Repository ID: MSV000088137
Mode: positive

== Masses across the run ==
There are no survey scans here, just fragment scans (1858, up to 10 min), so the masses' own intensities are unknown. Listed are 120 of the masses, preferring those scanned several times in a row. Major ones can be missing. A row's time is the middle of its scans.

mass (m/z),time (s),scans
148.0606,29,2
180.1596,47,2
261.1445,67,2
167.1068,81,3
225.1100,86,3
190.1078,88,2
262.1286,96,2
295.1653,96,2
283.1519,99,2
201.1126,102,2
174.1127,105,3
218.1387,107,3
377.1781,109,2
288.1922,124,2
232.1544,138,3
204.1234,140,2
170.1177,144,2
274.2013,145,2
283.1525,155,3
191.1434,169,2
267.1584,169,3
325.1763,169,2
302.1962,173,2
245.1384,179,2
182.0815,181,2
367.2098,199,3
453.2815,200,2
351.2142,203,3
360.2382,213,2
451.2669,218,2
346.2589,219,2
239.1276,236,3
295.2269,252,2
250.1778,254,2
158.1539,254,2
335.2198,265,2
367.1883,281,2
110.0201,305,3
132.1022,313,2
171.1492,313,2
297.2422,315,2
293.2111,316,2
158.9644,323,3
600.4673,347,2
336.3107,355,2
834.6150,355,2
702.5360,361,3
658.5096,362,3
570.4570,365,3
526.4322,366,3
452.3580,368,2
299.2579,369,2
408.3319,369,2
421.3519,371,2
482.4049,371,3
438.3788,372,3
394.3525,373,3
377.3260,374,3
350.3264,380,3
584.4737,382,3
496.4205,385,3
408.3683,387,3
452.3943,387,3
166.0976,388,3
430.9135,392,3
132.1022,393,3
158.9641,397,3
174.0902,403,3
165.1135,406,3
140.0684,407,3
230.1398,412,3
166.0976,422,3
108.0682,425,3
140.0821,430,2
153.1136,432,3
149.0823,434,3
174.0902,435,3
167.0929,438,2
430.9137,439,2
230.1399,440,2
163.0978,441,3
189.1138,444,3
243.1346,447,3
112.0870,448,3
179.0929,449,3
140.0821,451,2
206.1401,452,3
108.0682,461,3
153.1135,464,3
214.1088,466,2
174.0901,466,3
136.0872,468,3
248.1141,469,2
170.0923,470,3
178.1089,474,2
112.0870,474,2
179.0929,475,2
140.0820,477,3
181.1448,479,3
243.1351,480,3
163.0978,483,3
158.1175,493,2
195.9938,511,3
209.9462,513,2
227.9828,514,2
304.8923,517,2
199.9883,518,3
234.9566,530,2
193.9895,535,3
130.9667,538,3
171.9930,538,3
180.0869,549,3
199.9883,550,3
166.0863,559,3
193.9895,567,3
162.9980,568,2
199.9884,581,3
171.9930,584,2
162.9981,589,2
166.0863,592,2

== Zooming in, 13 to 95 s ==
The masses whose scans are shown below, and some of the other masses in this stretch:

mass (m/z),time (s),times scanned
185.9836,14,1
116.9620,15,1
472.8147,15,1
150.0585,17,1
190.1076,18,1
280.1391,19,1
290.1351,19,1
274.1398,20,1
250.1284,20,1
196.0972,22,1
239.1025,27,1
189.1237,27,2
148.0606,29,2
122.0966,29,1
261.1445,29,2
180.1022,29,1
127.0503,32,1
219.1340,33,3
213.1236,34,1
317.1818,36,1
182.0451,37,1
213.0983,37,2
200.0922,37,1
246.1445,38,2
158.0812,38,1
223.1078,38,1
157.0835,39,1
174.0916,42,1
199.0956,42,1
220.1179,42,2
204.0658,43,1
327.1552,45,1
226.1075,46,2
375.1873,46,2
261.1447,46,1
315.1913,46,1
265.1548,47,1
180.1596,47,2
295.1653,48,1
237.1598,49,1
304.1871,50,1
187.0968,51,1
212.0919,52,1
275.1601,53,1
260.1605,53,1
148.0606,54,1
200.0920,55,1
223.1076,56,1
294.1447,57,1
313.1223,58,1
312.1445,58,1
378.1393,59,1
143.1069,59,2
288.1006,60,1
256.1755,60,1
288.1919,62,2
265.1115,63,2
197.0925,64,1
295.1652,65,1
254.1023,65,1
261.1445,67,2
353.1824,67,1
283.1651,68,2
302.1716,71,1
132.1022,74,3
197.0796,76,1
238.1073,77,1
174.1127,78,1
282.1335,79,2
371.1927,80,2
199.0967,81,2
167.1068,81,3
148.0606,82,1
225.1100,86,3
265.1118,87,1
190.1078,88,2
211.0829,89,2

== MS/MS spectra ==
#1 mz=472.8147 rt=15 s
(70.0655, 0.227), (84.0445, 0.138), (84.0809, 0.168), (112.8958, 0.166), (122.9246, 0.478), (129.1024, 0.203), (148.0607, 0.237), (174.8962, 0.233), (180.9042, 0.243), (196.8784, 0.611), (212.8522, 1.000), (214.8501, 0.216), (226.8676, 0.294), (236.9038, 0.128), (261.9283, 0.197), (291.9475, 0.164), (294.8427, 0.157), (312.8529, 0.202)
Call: Reads as inorganic or metal-containing ion.

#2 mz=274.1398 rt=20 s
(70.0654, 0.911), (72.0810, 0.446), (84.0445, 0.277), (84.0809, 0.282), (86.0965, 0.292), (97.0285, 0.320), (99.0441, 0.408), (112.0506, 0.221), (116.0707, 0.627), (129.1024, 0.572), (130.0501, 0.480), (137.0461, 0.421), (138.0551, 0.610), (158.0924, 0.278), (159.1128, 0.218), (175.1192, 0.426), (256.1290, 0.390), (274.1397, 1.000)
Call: Ion C11H20N3O5+, likely [M+H]+ of C11H19N3O5; structure open.
Assigned peaks: 274.1397: C11H20N3O5+ precursor; 256.1290: C11H18N3O4+ (loss of H2O); 159.1128: C7H15N2O2+; 158.0924: C6H12N3O2+; 138.0551: C7H8NO2+; 130.0501: C5H8NO3+; 129.1024: C6H13N2O+; 116.0707: C5H10NO2+; 112.0506: C4H6N3O+; 99.0441: C5H7O2+; 97.0285: C5H5O2+; 86.0965: C5H12N+; 84.0809: C5H10N+; 84.0445: C4H6NO+; 72.0810: C4H10N+; 70.0654: C4H8N+

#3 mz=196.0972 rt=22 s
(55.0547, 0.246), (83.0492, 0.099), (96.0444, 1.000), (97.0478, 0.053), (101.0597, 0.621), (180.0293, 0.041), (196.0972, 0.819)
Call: Composition C10H14NO3+; not identified further.
Assigned peaks: 196.0972: C10H14NO3+ precursor; 101.0597: C5H9O2+ (loss of C5H5NO); 96.0444: C5H6NO+; 83.0492: C5H7O+; 55.0547: C4H7+
Candidates for C10H13NO3 [M+H]+, with the chance of each: 5-(4-oxo-1-pyridinyl)pentanoic acid, O=C(O)CCCCn1ccc(=O)cc1 0.14; O=C([O-])CCCC[n+]1cccc(O)c1 (in silico) 0.03; something else 0.83

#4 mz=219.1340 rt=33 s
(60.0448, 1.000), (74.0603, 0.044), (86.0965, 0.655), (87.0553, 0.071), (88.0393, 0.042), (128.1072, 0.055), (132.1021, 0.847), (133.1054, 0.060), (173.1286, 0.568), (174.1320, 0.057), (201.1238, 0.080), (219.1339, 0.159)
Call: Serylleucine, C9H18N2O4, [M+H]+, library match (level 2). SMILES CC(C)CC(NC(=O)C(N)CO)C(=O)O Could also be Ser-Ile (CCC(C)C(NC(=O)C(N)CO)C(=O)O).
Assigned peaks: 219.1339: C9H19N2O4+ precursor; 201.1238: C9H17N2O3+ (loss of H2O); 173.1286: C8H17N2O2+ (loss of CH2O2); 132.1021: C6H14NO2+ (loss of C3H5NO2); 128.1072: C7H14NO+ (loss of C2H5NO3); 87.0553: C3H7N2O+; 86.0965: C5H12N+; 74.0603: C3H8NO+; 60.0448: C2H6NO+

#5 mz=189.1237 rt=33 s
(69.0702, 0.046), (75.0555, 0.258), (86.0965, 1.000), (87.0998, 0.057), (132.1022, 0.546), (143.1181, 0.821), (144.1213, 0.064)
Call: Ion C8H17N2O3+, likely [M+H]+ of C8H16N2O3; structure open.
Assigned peaks: 143.1181: C7H15N2O+ (loss of CH2O2); 132.1022: C6H14NO2+ (loss of C2H3NO); 86.0965: C5H12N+; 75.0555: C2H7N2O+; 69.0702: C5H9+
Candidates for C8H16N2O3 [M+H]+, with the chance of each: Gly-Ile, CCC(C)C(NC(=O)CN)C(=O)O 0.15; Gly-Leu, CC(C)CC(NC(=O)CN)C(=O)O 0.12; something else 0.73

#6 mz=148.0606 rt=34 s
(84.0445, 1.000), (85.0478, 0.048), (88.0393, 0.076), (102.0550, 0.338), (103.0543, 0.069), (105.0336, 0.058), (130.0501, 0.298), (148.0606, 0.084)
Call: glutamic acid, C5H9NO4, [M+H]+, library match (level 2). SMILES O=C(O)CCC(N)C(=O)O.
Assigned peaks: 148.0606: C5H10NO4+ precursor; 130.0501: C5H8NO3+ (loss of H2O); 102.0550: C4H8NO2+ (loss of CH2O2); 84.0445: C4H6NO+ (loss of CH2O2 + H2O)

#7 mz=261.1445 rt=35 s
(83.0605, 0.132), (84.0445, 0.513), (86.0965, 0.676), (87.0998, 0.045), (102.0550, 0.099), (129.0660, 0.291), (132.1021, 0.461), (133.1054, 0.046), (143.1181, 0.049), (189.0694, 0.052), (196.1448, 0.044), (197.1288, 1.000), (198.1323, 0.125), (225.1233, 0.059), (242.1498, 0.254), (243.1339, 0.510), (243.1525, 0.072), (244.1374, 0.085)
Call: Ion C11H21N2O5+, likely [M+H]+ of C11H20N2O5; structure open.
Assigned peaks: 243.1339: C11H19N2O4+ (loss of H2O); 225.1233: C11H17N2O3+ (loss of 2 H2O); 197.1288: C10H17N2O2+ (loss of CH2O2 + H2O); 143.1181: C7H15N2O+; 132.1021: C6H14NO2+; 129.0660: C5H9N2O2+; 102.0550: C4H8NO2+; 86.0965: C5H12N+; 84.0445: C4H6NO+; 83.0605: C4H7N2+
Candidates for C11H20N2O5 [M+H]+, with the chance of each: glutamylisoleucine, CCC(C)C(NC(=O)C(N)CCC(=O)O)C(=O)O 0.43; Glu-Leu, CC(C)CC(NC(=O)C(N)CCC(=O)O)C(=O)O 0.03; gamma-Glu-Ile, CCC(C)C(NC(=O)CCC(N)C(=O)O)C(=O)O 0.03; something else 0.51

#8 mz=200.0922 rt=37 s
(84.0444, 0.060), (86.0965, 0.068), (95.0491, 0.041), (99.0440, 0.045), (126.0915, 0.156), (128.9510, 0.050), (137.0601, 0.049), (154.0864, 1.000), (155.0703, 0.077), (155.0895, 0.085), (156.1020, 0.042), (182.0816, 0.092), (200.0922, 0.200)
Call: Ion formula probably C9H14NO4+.
Assigned peaks: 200.0922: C9H14NO4+ precursor; 182.0816: C9H12NO3+ (loss of H2O); 156.1020: C8H14NO2+ (loss of CO2); 155.0703: C8H11O3+ (loss of CH3NO); 154.0864: C8H12NO2+ (loss of CH2O2); 137.0601: C8H9O2+ (loss of CH5NO2); 126.0915: C7H12NO+ (loss of C2H2O3); 99.0440: C5H7O2+; 95.0491: C6H7O+; 86.0965: C5H12N+; 84.0444: C4H6NO+

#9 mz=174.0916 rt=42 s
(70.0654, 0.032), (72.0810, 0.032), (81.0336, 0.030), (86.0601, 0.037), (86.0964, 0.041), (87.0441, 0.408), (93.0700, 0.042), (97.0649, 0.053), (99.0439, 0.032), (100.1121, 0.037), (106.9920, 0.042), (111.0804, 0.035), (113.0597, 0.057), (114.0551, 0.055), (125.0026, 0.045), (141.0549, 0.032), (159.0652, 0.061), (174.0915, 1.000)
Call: Ion formula probably C11H12NO+. This scan alone may not settle the call.

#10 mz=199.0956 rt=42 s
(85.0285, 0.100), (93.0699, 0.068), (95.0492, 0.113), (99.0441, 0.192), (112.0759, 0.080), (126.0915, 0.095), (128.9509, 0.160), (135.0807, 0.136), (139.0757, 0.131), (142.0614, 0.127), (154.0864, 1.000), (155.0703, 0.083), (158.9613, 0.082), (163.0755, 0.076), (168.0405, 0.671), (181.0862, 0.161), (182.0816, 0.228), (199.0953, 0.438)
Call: Ion formula probably C10H15O4+. This scan alone may not settle the call.

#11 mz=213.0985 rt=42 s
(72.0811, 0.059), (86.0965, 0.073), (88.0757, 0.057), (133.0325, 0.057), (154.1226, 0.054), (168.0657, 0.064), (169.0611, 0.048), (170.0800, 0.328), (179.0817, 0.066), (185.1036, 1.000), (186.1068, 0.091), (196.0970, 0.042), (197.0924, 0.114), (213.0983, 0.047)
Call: Ion C8H13N4O3+, likely [M+H]+ of C8H12N4O3; structure open.
Assigned peaks: 213.0983: C8H13N4O3+ precursor; 185.1036: C7H13N4O2+ (loss of CO); 170.0800: C6H10N4O2+•; 169.0611: C7H9N2O3+ (loss of CH4N2); 88.0757: C4H10NO+; 86.0965: C5H12N+; 72.0811: C4H10N+
Candidates for C8H12N4O3 [M+H]+, with the chance of each: CN(C=O)c1c(N)n(C)c(=O)n(C)c1=O 0.48; something else 0.52

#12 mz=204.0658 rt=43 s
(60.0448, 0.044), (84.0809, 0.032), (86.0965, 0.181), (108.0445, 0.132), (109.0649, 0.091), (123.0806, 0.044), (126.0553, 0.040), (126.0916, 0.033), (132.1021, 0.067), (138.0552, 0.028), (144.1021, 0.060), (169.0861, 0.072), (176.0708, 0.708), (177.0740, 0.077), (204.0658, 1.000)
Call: Ion formula probably C11H10NO3+. This ion alone may not settle the call.
Assigned peaks: 204.0658: C11H10NO3+ precursor; 176.0708: C10H10NO2+ (loss of CO); 138.0552: C7H8NO2+ (loss of C4H2O); 108.0445: C6H6NO+ (loss of C5H4O2)

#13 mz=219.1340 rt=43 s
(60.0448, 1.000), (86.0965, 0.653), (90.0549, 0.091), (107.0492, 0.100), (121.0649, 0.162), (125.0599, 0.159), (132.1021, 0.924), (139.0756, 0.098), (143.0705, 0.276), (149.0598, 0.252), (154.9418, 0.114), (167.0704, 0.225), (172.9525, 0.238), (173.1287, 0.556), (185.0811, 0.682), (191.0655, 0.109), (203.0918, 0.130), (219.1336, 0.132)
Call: Ion C9H19N2O4+, likely [M+H]+ of C9H18N2O4; structure open.
Assigned peaks: 219.1336: C9H19N2O4+ precursor; 173.1287: C8H17N2O2+ (loss of CH2O2); 143.0705: C7H11O3+ (loss of C2H8N2O); 139.0756: C8H11O2+; 132.1021: C6H14NO2+ (loss of C3H5NO2); 125.0599: C7H9O2+; 121.0649: C8H9O+; 107.0492: C7H7O+; 90.0549: C3H8NO2+; 86.0965: C5H12N+; 60.0448: C2H6NO+

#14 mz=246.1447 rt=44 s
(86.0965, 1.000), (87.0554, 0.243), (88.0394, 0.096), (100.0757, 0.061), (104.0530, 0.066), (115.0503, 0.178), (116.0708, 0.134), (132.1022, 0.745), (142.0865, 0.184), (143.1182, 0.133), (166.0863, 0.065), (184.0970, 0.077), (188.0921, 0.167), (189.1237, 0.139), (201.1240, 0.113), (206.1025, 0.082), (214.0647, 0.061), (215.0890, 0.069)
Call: Ion C10H20N3O4+, likely [M+H]+ of C10H19N3O4; structure open. Likely class: Carboxylic acids and derivatives.
Assigned peaks: 201.1240: C9H17N2O3+ (loss of CH3NO); 189.1237: C8H17N2O3+ (loss of C2H3NO); 188.0921: C8H14NO4+ (loss of C2H6N2); 184.0970: C9H14NO3+ (loss of CH6N2O); 166.0863: C9H12NO2+; 143.1182: C7H15N2O+; 142.0865: C7H12NO2+; 132.1022: C6H14NO2+; 116.0708: C5H10NO2+; 115.0503: C4H7N2O2+; 100.0757: C5H10NO+; 88.0394: C3H6NO2+; 87.0554: C3H7N2O+; 86.0965: C5H12N+
Candidates for C10H19N3O4 [M+H]+, with the chance of each: Gly-Gly-Ile, CCC(C)C(NC(=O)CNC(=O)CN)C(=O)O 0.11; Gly-Gly-Leu, CC(C)CC(NC(=O)CNC(=O)CN)C(=O)O 0.07; something else 0.82

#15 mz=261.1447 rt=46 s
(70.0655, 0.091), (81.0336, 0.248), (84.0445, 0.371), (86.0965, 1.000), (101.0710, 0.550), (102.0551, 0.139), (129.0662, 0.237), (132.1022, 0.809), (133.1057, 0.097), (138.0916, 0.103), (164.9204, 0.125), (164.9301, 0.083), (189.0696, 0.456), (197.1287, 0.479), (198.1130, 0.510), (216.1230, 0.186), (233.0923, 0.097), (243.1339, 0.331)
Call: Ion C11H21N2O5+, likely [M+H]+ of C11H20N2O5; structure open.
Assigned peaks: 243.1339: C11H19N2O4+ (loss of H2O); 216.1230: C10H18NO4+ (loss of CH3NO); 198.1130: C10H16NO3+ (loss of CH5NO2); 197.1287: C10H17N2O2+ (loss of CH2O2 + H2O); 138.0916: C8H12NO+; 132.1022: C6H14NO2+; 129.0662: C5H9N2O2+; 102.0551: C4H8NO2+; 101.0710: C4H9N2O+; 86.0965: C5H12N+; 84.0445: C4H6NO+; 81.0336: C5H5O+; 70.0655: C4H8N+
Candidates for C11H20N2O5 [M+H]+, with the chance of each: gamma-Glutamylleucine, CC(C)CC(NC(=O)CCC(N)C(=O)O)C(=O)O 0.08; Glu-Leu, CC(C)CC(NC(=O)C(N)CCC(=O)O)C(=O)O 0.03; gamma-Glu-Ile, CCC(C)C(NC(=O)CCC(N)C(=O)O)C(=O)O 0.03; glutamylisoleucine, CCC(C)C(NC(=O)C(N)CCC(=O)O)C(=O)O 0.03; something else 0.83

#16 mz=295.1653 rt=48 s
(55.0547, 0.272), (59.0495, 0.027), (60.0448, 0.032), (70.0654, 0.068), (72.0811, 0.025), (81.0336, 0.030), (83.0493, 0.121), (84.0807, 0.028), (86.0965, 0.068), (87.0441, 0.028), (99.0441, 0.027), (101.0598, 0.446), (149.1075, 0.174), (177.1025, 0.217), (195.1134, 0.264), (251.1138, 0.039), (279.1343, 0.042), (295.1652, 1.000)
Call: Composition C15H23N2O4+; not identified further.
Assigned peaks: 295.1652: C15H23N2O4+ precursor; 279.1343: C14H19N2O4+ (loss of CH4); 195.1134: C10H15N2O2+; 177.1025: C10H13N2O+; 149.1075: C9H13N2+; 101.0598: C5H9O2+; 99.0441: C5H7O2+; 87.0441: C4H7O2+; 86.0965: C5H12N+; 84.0807: C5H10N+; 83.0493: C5H7O+; 81.0336: C5H5O+; 72.0811: C4H10N+; 70.0654: C4H8N+; 60.0448: C2H6NO+; 59.0495: C3H7O+; 55.0547: C4H7+

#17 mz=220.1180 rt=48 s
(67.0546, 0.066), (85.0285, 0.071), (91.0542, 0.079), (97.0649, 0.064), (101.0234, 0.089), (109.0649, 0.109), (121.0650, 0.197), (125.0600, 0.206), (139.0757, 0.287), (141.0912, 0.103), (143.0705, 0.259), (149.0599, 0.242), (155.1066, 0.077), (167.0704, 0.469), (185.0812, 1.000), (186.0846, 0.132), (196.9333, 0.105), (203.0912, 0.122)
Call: Composition C9H18NO5+; not identified further.
Assigned peaks: 203.0912: C9H15O5+ (loss of NH3); 185.0812: C9H13O4+ (loss of H2O + NH3); 167.0704: C9H11O3+ (loss of 2 H2O + NH3); 149.0599: C9H9O2+; 143.0705: C7H11O3+ (loss of C2H7NO2); 141.0912: C8H13O2+ (loss of CH5NO3); 139.0757: C8H11O2+; 125.0600: C7H9O2+; 121.0650: C8H9O+; 109.0649: C7H9O+; 101.0234: C4H5O3+; 97.0649: C6H9O+; 91.0542: C7H7+; 85.0285: C4H5O2+; 67.0546: C5H7+

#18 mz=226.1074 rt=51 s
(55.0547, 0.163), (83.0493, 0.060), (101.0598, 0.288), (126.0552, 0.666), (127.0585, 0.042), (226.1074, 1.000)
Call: Ion C11H16NO4+, likely [M+H]+ of C11H15NO4; structure open.
Assigned peaks: 226.1074: C11H16NO4+ precursor; 126.0552: C6H8NO2+; 101.0598: C5H9O2+; 83.0493: C5H7O+; 55.0547: C4H7+
Candidates for C11H15NO4 [M+H]+, with the chance of each: 5-(3-hydroxy-2-methyl-4-oxo-1-pyridinyl)pentanoic acid, Cc1c(O)c(=O)ccn1CCCCC(=O)O 0.17; Cc1cc(O)cc(=O)n1CCCCC(=O)O (in silico) 0.06; something else 0.77

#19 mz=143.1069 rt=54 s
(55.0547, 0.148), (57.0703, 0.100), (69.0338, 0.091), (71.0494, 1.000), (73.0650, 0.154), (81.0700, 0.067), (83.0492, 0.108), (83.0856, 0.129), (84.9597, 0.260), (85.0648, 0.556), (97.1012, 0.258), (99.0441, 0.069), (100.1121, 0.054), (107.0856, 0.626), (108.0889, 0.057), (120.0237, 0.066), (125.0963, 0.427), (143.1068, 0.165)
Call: Composition C8H15O2+; not identified further.
Assigned peaks: 143.1068: C8H15O2+ precursor; 125.0963: C8H13O+ (loss of H2O); 107.0856: C8H11+ (loss of 2 H2O); 99.0441: C5H7O2+ (loss of C3H8); 97.1012: C7H13+ (loss of CH2O2); 85.0648: C5H9O+ (loss of C3H6O); 83.0856: C6H11+ (loss of C2H4O2); 83.0492: C5H7O+ (loss of C3H8O); 81.0700: C6H9+ (loss of C2H6O2); 73.0650: C4H9O+ (loss of C4H6O); 71.0494: C4H7O+ (loss of C4H8O); 69.0338: C4H5O+ (loss of C4H10O); 57.0703: C4H9+ (loss of C4H6O2); 55.0547: C4H7+ (loss of C4H8O2)

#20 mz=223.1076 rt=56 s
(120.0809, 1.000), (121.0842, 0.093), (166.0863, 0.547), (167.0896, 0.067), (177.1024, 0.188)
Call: Glycyl-L-phenylalanine, C11H14N2O3, [M+H]+, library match (level 2). SMILES NCC(=O)NC(Cc1ccccc1)C(=O)O.
Assigned peaks: 177.1024: C10H13N2O+ (loss of CH2O2); 166.0863: C9H12NO2+ (piece *NC(Cc1ccccc1)C(=O)O); 120.0809: C8H10N+ phenylalanine immonium

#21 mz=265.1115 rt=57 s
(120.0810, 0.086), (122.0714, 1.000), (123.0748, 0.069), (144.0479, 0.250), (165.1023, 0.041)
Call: Composition C12H17N4OS+; not identified further.
Assigned peaks: 165.1023: C9H13N2O+; 144.0479: C6H10NOS+; 122.0714: C6H8N3+; 120.0810: C8H10N+

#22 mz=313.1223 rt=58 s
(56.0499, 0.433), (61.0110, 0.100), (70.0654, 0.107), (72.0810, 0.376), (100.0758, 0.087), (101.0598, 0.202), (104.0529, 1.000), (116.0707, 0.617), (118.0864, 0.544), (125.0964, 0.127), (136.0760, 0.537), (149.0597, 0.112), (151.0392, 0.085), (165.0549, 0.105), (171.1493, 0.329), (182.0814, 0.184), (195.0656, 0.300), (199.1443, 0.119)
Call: [M+H]+ of C14H20N2O4S; a weak lead is Methionyl-tyrosine, CSCCC(N)C(=O)NC(Cc1ccc(O)cc1)C(=O)O or something close to it.
Assigned peaks: 199.1443: C10H19N2O2+; 195.0656: C10H11O4+; 182.0814: C9H12NO3+; 165.0549: C9H9O3+; 151.0392: C8H7O3+; 149.0597: C9H9O2+; 136.0760: C8H10NO+; 125.0964: C8H13O+; 118.0864: C5H12NO2+; 116.0707: C5H10NO2+; 104.0529: C4H10NS+; 101.0598: C5H9O2+; 100.0758: C5H10NO+; 72.0810: C4H10N+; 70.0654: C4H8N+; 61.0110: C2H5S+; 56.0499: C3H6N+

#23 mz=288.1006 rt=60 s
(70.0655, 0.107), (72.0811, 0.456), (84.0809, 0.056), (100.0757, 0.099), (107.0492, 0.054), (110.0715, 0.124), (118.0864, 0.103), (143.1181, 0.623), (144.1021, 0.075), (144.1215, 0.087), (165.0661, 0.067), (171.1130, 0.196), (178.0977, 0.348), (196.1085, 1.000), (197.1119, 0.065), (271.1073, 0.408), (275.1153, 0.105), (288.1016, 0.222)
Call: By mass alone: 171.1130 C8H15N2O2+, 144.1021 C7H14NO2+, 143.1181 C7H15N2O+, 118.0864 C5H12NO2+, 110.0715 C5H8N3+, 107.0492 C7H7O+, 100.0757 C5H10NO+, 84.0809 C5H10N+, 72.0811 C4H10N+, 70.0655 C4H8N+.

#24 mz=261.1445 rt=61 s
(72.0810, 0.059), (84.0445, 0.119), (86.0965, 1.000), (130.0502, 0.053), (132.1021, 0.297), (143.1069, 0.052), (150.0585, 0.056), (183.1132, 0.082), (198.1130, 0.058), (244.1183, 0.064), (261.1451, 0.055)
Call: [M+H]+ of C11H20N2O5. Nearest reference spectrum gamma-Glutamylleucine, CC(C)CC(NC(=O)CCC(N)C(=O)O)C(=O)O; the fit is partial, so an isomer is as likely.
Assigned peaks: 261.1451: C11H21N2O5+ precursor; 244.1183: C11H18NO5+ (loss of NH3); 198.1130: C10H16NO3+ (loss of CH5NO2); 132.1021: C6H14NO2+; 130.0502: C5H8NO3+; 86.0965: C5H12N+; 84.0445: C4H6NO+

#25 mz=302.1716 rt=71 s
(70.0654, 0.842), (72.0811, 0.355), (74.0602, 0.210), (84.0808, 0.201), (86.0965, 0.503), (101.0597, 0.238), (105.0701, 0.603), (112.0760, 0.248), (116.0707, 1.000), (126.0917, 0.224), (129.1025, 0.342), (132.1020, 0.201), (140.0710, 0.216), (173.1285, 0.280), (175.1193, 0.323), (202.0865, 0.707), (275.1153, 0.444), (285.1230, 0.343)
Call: Neutral losses: C5H7NO3 to 173.1285. By mass alone: 173.1285 C8H17N2O2+, 140.0710 C7H10NO2+, 132.1020 C6H14NO2+, 129.1025 C6H13N2O+, 126.0917 C7H12NO+, 116.0707 C5H10NO2+, 112.0760 C6H10NO+, 105.0701 C8H9+, 101.0597 C5H9O2+, 86.0965 C5H12N+, 84.0808 C5H10N+, 74.0602 C3H8NO+, 72.0811 C4H10N+, 70.0654 C4H8N+. Commonly read as 86.0965 (leucine or isoleucine immonium), 84.0808 (lysine or pipecolate immonium), 70.0654 (proline immonium), though other structures fit.

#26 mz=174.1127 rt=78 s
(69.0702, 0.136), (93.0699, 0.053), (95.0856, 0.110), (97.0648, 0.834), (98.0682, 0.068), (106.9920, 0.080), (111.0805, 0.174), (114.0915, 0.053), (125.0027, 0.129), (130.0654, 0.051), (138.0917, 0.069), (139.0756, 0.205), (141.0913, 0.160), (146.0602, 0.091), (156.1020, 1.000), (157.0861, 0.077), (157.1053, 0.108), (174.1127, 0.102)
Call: Composition C8H16NO3+; not identified further.
Assigned peaks: 174.1127: C8H16NO3+ precursor; 157.0861: C8H13O3+ (loss of NH3); 156.1020: C8H14NO2+ (loss of H2O); 139.0756: C8H11O2+ (loss of H2O + NH3); 138.0917: C8H12NO+ (loss of 2 H2O); 114.0915: C6H12NO+ (loss of C2H4O2); 111.0805: C7H11O+ (loss of CH5NO2); 97.0648: C6H9O+ (loss of C2H7NO2); 95.0856: C7H11+ (loss of CH5NO3); 93.0699: C7H9+; 69.0702: C5H9+

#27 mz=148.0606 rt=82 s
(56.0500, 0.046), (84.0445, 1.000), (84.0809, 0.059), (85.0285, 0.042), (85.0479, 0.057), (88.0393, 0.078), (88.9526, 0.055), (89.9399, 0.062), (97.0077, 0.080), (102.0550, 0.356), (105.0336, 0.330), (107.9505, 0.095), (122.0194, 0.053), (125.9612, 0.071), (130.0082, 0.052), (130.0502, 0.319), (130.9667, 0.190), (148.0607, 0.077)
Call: Best structure, with high confidence: glutamic acid, NC(CCC(=O)O)C(=O)O (C5H9NO4, [M+H]+).
Assigned peaks: 148.0607: C5H10NO4+ precursor; 130.0502: C5H8NO3+ (loss of H2O); 102.0550: C4H8NO2+ (loss of CH2O2); 88.0393: C3H6NO2+ (loss of C2H4O2); 85.0285: C4H5O2+ (loss of CH5NO2); 84.0445: C4H6NO+ (loss of CH2O2 + H2O); 56.0500: C3H6N+ (loss of C2H4O4)
Candidates for C5H9NO4 [M+H]+, with the chance of each: glutamic acid, NC(CCC(=O)O)C(=O)O 0.92; something else 0.08

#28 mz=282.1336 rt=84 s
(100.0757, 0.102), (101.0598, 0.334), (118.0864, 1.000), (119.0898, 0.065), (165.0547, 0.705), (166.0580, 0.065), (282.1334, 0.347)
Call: Ion formula probably C14H20NO5+.
Assigned peaks: 282.1334: C14H20NO5+ precursor; 165.0547: C9H9O3+; 118.0864: C5H12NO2+; 101.0598: C5H9O2+; 100.0757: C5H10NO+

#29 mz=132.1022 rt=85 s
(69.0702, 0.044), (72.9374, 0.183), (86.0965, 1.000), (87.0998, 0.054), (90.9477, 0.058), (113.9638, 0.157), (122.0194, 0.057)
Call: Ion C6H14NO2+, likely [M+H]+ of C6H13NO2; structure open.
Assigned peaks: 86.0965: C5H12N+ (loss of CH2O2); 69.0702: C5H9+ (loss of CH5NO2)
Candidates for C6H13NO2 [M+H]+, with the chance of each: Leucine, CC(C)CC(N)C(=O)O 0.11; Isoleucine, CCC(C)C(N)C(=O)O 0.11; Norleucine, CCCCC(N)C(=O)O 0.05; something else 0.73

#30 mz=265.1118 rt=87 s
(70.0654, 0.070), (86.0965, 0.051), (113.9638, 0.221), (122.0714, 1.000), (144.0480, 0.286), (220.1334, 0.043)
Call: Composition C12H17N4OS+; not identified further.
Assigned peaks: 144.0480: C6H10NOS+; 122.0714: C6H8N3+; 86.0965: C5H12N+; 70.0654: C4H8N+

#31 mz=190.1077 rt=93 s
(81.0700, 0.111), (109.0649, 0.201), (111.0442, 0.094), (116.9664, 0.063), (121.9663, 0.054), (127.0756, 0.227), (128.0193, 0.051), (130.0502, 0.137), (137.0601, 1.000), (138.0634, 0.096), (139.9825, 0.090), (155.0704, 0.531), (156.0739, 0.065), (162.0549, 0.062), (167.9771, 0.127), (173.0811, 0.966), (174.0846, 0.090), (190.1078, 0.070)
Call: Ion C8H16NO4+, likely [M+NH4]+ of C8H12O4; structure open.
Assigned peaks: 190.1078: C8H16NO4+ precursor; 173.0811: C8H13O4+ (loss of NH3); 155.0704: C8H11O3+ (loss of H2O + NH3); 137.0601: C8H9O2+ (loss of 2 H2O + NH3); 127.0756: C7H11O2+ (loss of CH5NO2); 111.0442: C6H7O2+; 109.0649: C7H9O+; 81.0700: C6H9+

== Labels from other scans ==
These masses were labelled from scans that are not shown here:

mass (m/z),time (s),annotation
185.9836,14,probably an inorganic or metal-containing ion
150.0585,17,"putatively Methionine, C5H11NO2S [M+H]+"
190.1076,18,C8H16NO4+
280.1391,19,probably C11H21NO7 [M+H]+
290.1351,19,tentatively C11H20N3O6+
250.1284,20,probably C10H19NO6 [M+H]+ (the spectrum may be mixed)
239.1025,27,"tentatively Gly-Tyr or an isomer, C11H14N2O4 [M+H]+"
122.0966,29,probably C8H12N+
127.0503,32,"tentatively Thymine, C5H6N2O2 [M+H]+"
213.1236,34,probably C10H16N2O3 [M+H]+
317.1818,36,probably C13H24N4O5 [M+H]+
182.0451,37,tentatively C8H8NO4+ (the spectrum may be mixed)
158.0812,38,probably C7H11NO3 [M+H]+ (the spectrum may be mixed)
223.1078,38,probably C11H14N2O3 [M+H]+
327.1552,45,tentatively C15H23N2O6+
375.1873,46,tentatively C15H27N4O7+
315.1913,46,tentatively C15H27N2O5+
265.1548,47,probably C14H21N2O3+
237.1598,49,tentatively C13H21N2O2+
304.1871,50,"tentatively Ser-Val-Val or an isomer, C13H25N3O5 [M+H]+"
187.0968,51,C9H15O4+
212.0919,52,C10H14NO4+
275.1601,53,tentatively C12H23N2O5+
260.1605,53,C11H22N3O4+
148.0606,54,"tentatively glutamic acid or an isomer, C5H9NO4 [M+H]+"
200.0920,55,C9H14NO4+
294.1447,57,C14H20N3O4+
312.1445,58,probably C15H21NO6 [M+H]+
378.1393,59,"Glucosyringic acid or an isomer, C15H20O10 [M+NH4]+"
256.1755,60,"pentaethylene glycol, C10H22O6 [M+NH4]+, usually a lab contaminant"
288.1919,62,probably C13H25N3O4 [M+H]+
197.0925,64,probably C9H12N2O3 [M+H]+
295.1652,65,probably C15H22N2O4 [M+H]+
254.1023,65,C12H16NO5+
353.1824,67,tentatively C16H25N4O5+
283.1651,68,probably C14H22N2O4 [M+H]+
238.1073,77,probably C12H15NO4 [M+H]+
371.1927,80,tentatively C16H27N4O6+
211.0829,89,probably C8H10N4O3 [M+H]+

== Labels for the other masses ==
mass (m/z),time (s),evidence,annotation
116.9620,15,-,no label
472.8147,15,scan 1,probably an inorganic or metal-containing ion
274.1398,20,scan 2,probably C11H19N3O5 [M+H]+
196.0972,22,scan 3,C10H14NO3+
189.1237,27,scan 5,probably C8H16N2O3 [M+H]+
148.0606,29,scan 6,"putatively glutamic acid, C5H9NO4 [M+H]+"
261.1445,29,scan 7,probably C11H20N2O5 [M+H]+
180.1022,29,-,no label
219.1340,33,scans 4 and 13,"putatively Serylleucine or an isomer, C9H18N2O4 [M+H]+"
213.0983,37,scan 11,probably C8H12N4O3 [M+H]+
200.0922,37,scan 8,tentatively C9H14NO4+
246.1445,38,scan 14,probably C10H19N3O4 [M+H]+
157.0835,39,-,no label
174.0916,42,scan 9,tentatively C11H12NO+
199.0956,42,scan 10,tentatively C10H15O4+
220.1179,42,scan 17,C9H18NO5+
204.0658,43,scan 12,tentatively C11H10NO3+
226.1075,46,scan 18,probably C11H15NO4 [M+H]+
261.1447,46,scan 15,probably C11H20N2O5 [M+H]+
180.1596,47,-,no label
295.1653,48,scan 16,C15H23N2O4+
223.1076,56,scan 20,"putatively Glycyl-L-phenylalanine, C11H14N2O3 [M+H]+"
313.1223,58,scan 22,"tentatively Methionyl-tyrosine or an isomer, C14H20N2O4S [M+H]+"
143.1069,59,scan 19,C8H15O2+
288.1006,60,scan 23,no label
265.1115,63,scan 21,C12H17N4OS+
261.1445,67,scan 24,"tentatively gamma-Glutamylleucine or an isomer, C11H20N2O5 [M+H]+"
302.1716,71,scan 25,no label
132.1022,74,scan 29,probably C6H13NO2 [M+H]+
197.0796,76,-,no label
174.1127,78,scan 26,C8H16NO3+
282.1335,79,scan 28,tentatively C14H20NO5+
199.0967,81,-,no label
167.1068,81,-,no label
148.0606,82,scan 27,"glutamic acid, C5H9NO4 [M+H]+"
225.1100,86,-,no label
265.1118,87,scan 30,C12H17N4OS+
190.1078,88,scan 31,probably C8H12O4 [M+NH4]+